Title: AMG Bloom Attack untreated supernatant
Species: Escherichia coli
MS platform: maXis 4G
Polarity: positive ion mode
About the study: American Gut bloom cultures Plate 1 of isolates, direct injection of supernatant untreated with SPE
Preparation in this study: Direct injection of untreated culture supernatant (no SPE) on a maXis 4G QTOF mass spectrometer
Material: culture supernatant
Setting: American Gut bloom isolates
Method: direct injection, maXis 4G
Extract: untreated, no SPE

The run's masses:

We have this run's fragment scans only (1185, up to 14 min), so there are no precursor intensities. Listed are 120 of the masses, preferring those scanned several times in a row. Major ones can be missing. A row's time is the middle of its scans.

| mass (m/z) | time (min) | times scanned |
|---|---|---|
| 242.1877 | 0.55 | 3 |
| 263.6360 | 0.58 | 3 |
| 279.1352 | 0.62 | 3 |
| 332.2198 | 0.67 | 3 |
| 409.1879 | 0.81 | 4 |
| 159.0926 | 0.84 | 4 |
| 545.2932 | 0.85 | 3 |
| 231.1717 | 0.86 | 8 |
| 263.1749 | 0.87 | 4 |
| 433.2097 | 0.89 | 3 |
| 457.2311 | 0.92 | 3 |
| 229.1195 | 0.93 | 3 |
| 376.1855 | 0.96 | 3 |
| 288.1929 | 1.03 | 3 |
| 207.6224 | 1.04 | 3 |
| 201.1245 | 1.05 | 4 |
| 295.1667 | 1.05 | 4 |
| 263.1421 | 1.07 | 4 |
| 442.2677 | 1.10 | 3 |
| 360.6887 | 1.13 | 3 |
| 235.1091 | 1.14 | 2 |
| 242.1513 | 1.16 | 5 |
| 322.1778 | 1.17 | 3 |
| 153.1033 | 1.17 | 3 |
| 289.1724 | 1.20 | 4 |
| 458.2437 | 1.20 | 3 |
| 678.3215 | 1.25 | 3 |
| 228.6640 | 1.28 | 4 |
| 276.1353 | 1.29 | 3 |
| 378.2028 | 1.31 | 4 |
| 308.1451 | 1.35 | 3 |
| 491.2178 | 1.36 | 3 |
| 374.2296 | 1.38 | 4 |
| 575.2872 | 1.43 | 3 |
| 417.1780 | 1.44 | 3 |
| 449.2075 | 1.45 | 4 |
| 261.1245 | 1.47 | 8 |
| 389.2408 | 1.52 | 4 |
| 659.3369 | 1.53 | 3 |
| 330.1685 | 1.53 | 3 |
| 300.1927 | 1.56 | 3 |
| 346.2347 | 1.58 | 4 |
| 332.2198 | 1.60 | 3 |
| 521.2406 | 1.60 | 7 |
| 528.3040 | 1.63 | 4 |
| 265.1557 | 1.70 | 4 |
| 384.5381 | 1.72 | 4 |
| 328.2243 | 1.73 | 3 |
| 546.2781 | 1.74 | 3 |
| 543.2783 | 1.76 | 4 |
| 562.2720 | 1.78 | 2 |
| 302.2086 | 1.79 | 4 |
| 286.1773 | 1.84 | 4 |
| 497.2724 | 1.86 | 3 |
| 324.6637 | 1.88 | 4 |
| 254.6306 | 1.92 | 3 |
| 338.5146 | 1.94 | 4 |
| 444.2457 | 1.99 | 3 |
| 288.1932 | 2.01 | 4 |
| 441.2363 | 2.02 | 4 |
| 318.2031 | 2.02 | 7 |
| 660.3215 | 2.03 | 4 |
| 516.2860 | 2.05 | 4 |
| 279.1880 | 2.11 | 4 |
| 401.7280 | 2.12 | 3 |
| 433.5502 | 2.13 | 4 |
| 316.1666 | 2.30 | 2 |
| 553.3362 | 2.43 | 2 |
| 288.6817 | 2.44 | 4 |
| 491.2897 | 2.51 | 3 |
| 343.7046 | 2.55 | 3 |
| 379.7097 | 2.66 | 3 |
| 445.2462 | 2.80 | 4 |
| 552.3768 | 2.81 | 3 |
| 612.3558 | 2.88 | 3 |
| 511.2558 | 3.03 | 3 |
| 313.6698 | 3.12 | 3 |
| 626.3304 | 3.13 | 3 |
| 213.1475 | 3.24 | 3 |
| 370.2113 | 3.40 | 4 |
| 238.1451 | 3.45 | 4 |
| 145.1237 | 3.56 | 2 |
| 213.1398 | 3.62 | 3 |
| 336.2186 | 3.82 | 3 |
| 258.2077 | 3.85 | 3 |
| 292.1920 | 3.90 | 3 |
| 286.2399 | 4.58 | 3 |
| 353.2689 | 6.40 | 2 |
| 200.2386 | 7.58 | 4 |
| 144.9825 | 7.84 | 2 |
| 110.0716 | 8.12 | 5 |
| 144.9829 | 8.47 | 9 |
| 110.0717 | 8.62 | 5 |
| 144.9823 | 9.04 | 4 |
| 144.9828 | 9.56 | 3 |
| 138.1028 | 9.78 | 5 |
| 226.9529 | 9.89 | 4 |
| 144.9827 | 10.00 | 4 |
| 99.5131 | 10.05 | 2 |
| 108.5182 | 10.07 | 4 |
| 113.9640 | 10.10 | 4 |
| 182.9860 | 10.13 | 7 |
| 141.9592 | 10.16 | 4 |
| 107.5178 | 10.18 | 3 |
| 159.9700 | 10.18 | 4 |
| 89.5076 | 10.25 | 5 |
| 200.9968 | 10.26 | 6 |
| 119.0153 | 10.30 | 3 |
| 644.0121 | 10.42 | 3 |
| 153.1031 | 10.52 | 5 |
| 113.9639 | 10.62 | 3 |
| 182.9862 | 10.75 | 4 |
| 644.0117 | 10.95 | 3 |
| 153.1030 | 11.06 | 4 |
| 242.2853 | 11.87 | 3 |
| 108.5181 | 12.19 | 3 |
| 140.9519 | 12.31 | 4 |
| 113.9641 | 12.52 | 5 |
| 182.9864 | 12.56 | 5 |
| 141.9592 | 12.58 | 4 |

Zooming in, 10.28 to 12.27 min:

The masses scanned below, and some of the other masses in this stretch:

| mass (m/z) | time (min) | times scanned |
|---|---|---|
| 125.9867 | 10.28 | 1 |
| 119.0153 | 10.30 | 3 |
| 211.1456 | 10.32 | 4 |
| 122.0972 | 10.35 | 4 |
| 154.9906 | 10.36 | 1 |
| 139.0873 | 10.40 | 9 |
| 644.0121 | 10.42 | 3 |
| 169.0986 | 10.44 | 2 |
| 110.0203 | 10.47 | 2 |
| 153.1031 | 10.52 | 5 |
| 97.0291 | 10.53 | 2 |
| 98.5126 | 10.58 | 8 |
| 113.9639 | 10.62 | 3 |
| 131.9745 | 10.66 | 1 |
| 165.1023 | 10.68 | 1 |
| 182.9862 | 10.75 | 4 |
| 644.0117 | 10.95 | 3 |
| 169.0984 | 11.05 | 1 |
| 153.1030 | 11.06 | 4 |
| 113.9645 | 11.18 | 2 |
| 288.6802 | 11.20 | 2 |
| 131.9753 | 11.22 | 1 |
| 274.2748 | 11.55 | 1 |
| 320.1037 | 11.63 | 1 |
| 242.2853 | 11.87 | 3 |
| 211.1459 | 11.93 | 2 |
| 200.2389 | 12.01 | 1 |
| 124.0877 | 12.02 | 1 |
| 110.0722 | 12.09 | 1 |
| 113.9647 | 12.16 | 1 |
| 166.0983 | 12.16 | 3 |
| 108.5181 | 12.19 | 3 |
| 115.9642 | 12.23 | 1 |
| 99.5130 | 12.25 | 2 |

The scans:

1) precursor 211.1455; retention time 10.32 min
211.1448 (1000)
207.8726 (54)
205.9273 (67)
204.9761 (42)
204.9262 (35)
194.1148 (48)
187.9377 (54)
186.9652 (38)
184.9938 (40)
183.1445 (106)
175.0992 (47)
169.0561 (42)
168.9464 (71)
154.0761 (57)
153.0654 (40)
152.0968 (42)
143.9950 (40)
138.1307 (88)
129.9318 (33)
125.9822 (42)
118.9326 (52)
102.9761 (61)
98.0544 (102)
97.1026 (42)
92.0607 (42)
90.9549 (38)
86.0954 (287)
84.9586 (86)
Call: Likely formula C11H18N2O2 ([M+H]+, ion C11H19N2O2+).

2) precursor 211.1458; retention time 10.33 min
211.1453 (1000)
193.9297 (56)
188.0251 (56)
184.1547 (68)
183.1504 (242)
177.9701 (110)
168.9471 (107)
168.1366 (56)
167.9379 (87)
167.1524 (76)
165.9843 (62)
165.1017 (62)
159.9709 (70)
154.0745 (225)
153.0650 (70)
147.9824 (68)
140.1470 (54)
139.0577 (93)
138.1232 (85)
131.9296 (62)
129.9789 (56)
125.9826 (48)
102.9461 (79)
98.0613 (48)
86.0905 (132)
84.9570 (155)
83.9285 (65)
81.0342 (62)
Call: Best ion formula, uncertain: C11H19N2O2+.

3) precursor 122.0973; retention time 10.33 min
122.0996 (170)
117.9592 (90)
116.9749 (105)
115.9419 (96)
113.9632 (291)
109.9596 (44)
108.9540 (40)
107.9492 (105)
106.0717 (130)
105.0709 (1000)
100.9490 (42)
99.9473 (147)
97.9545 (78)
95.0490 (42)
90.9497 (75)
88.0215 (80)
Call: Composition C8H12N+; not identified further. Confidence 0.95. Class: Benzene and substituted derivatives. This scan alone may not settle the call.
Peaks: m/z 105.0709 C8H9+

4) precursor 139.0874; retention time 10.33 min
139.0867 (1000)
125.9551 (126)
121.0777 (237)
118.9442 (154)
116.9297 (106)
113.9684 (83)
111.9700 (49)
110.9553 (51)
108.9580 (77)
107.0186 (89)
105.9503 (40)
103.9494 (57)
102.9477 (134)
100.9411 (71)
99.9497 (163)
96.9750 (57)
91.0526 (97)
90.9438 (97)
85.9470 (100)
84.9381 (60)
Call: Best ion formula, uncertain: C7H11N2O+.

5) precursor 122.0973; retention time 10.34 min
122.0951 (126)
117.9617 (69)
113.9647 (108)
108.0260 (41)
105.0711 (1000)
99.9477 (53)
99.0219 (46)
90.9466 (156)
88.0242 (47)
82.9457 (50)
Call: Composition C8H12N+; not identified further. Confidence 0.96. Class: Benzene and substituted derivatives. This scan alone may not settle the call.
Peaks: m/z 105.0711 C8H9+

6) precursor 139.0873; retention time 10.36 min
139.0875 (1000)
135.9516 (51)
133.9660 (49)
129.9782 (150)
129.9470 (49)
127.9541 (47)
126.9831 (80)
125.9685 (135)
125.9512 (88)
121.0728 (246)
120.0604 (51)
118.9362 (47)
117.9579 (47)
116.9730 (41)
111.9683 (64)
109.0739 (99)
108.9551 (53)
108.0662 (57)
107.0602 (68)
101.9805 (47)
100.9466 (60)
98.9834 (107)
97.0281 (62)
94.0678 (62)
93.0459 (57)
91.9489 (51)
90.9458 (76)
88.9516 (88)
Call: Likely formula C7H10N2O ([M+H]+, ion C7H11N2O+).

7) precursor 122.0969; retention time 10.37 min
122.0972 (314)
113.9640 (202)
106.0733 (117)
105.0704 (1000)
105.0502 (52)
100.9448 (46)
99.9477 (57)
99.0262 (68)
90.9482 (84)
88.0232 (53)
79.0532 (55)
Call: Composition C8H12N+; not identified further. Confidence 0.96. Class: Benzene and substituted derivatives. This scan alone may not settle the call.
Peaks: m/z 122.0972 C8H12N+ (precursor) | m/z 105.0704 C8H9+

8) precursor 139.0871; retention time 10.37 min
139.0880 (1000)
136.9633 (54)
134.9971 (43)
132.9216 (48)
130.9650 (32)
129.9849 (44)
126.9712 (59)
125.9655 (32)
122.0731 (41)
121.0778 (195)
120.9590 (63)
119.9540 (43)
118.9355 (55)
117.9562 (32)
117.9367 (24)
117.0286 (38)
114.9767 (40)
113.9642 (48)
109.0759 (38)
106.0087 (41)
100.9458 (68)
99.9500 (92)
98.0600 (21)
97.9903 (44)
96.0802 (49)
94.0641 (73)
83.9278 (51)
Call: Likely formula C7H10N2O ([M+H]+, ion C7H11N2O+).

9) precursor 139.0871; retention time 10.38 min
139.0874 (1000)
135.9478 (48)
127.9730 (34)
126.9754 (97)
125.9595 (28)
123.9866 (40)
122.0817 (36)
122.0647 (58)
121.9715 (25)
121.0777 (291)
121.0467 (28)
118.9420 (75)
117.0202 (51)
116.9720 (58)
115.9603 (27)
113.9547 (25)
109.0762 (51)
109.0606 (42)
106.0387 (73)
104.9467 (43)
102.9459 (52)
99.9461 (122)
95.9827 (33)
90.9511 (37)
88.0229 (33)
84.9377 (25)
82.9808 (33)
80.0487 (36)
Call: Likely formula C7H10N2O ([M+H]+, ion C7H11N2O+).

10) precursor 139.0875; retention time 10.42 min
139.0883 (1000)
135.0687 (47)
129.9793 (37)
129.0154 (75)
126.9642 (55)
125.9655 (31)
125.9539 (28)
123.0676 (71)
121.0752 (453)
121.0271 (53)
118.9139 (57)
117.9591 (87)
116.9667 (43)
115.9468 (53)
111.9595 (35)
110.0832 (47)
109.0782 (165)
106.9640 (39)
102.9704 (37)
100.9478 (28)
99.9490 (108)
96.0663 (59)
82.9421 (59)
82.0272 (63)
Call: Likely formula C7H10N2O ([M+H]+, ion C7H11N2O+).

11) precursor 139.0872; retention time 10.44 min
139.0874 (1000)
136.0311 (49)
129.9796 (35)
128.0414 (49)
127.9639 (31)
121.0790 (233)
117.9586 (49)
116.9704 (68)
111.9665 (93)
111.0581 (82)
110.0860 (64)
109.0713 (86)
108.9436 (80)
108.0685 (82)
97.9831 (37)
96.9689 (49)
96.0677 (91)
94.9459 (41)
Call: Likely formula C7H10N2O ([M+H]+, ion C7H11N2O+).

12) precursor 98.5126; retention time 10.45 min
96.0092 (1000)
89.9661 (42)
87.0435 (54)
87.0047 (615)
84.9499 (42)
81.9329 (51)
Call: No confident match or formula.

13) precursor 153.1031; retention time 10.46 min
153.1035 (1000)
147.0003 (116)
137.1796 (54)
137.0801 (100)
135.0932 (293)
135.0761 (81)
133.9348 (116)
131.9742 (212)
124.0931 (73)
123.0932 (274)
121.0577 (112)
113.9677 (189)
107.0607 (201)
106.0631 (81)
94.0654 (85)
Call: Likely formula C8H12N2O ([M+H]+, ion C8H13N2O+).

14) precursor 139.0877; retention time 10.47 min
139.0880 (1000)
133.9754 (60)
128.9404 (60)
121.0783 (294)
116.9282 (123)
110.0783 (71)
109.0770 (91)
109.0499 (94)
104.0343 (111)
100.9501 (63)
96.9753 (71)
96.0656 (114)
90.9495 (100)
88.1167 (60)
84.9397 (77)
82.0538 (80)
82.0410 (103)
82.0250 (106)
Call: Composition C7H11N2O+; not identified further. This scan alone may not settle the call.

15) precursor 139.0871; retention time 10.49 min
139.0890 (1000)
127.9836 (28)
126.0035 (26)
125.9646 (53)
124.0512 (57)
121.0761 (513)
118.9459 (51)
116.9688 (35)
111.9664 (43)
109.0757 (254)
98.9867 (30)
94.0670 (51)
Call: Candidate ion formulas, none certain: C7H11N2O+, score 0.86. Top candidate: [M+H]+ of C7H10N2O. Under C7H11N2O+: assigned ions: 121.0761 C7H9N2+, 109.0757 C6H9N2+. Precursor loses H2O to 121.0761, CH2O to 109.0757.

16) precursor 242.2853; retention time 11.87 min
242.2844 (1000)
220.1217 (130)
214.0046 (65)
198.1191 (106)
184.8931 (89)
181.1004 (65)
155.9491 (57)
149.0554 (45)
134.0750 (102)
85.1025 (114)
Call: Composition C16H36N+; not identified further.

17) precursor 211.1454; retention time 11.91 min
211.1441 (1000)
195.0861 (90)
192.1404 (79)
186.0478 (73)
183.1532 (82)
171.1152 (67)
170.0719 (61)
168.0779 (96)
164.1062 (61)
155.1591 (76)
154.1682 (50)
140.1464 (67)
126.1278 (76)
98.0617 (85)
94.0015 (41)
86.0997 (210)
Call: Best ion formula, uncertain: C11H19N2O2+.

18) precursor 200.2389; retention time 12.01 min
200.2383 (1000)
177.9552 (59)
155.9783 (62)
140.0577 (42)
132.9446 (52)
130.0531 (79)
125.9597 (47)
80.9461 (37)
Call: Best ion formula, uncertain: C13H30N+.

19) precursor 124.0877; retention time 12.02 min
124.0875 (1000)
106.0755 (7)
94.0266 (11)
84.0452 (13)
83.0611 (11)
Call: Composition C6H10N3+; not identified further. This scan alone may not settle the call.

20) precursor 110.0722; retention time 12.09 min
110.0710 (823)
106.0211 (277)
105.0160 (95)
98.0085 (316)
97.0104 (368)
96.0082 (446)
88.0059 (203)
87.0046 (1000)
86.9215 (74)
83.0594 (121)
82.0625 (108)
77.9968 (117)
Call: Best ion formula, uncertain: C5H8N3+. This scan alone may not settle the call. Much of the strong signal is not assigned to this ion.

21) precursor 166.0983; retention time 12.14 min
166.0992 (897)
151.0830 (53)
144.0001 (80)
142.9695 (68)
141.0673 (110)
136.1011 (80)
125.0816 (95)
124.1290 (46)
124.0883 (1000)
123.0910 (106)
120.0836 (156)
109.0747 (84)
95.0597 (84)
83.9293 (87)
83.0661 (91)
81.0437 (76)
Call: Best ion formula, uncertain: C8H12N3O+. This scan alone may not settle the call.

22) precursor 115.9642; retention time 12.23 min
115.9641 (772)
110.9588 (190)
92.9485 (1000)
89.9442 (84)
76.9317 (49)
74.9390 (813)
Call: Likely inorganic or metal-containing ion. Confidence 0.80.

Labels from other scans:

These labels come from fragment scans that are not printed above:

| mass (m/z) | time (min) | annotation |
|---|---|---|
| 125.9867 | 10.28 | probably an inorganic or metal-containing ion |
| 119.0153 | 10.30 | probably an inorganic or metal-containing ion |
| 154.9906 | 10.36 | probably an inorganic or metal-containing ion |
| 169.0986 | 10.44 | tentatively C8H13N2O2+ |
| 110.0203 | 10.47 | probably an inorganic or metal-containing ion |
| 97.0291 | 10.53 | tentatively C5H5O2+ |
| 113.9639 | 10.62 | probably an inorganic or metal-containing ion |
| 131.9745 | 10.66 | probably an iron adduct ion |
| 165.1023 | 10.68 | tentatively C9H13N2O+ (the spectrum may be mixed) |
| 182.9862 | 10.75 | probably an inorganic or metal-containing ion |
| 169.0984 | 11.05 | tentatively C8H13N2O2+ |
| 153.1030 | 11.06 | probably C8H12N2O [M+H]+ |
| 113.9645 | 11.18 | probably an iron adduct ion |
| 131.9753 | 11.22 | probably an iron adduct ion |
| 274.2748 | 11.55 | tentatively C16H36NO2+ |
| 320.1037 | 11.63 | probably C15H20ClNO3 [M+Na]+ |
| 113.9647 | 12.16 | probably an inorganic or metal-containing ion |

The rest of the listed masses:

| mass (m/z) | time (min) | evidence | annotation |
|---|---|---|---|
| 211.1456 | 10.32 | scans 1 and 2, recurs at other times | probably C11H18N2O2 [M+H]+ (perhaps background, or a peak's tail) |
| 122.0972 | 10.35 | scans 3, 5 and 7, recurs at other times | probably C8H12N+ (perhaps background, or a peak's tail) |
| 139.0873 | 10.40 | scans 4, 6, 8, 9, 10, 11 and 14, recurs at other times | probably C7H10N2O [M+H]+ (perhaps background, or a peak's tail) |
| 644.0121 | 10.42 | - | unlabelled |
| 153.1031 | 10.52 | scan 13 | probably C8H12N2O [M+H]+ |
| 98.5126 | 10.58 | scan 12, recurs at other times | unlabelled (perhaps background, or a peak's tail) |
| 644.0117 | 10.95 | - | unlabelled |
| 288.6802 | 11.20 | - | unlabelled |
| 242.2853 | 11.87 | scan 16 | probably C16H36N+ |
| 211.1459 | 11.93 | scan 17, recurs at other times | tentatively C11H19N2O2+ (perhaps background, or a peak's tail) |
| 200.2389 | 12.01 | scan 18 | tentatively C13H30N+ |
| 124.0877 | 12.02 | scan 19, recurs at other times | probably C6H10N3+ (perhaps background, or a peak's tail) |
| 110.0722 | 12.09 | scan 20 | tentatively C5H8N3+ (the spectrum may be mixed) |
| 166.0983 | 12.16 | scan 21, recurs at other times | tentatively C8H12N3O+ (perhaps background, or a peak's tail) |
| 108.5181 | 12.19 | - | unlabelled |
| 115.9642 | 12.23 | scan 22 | probably an inorganic or metal-containing ion |
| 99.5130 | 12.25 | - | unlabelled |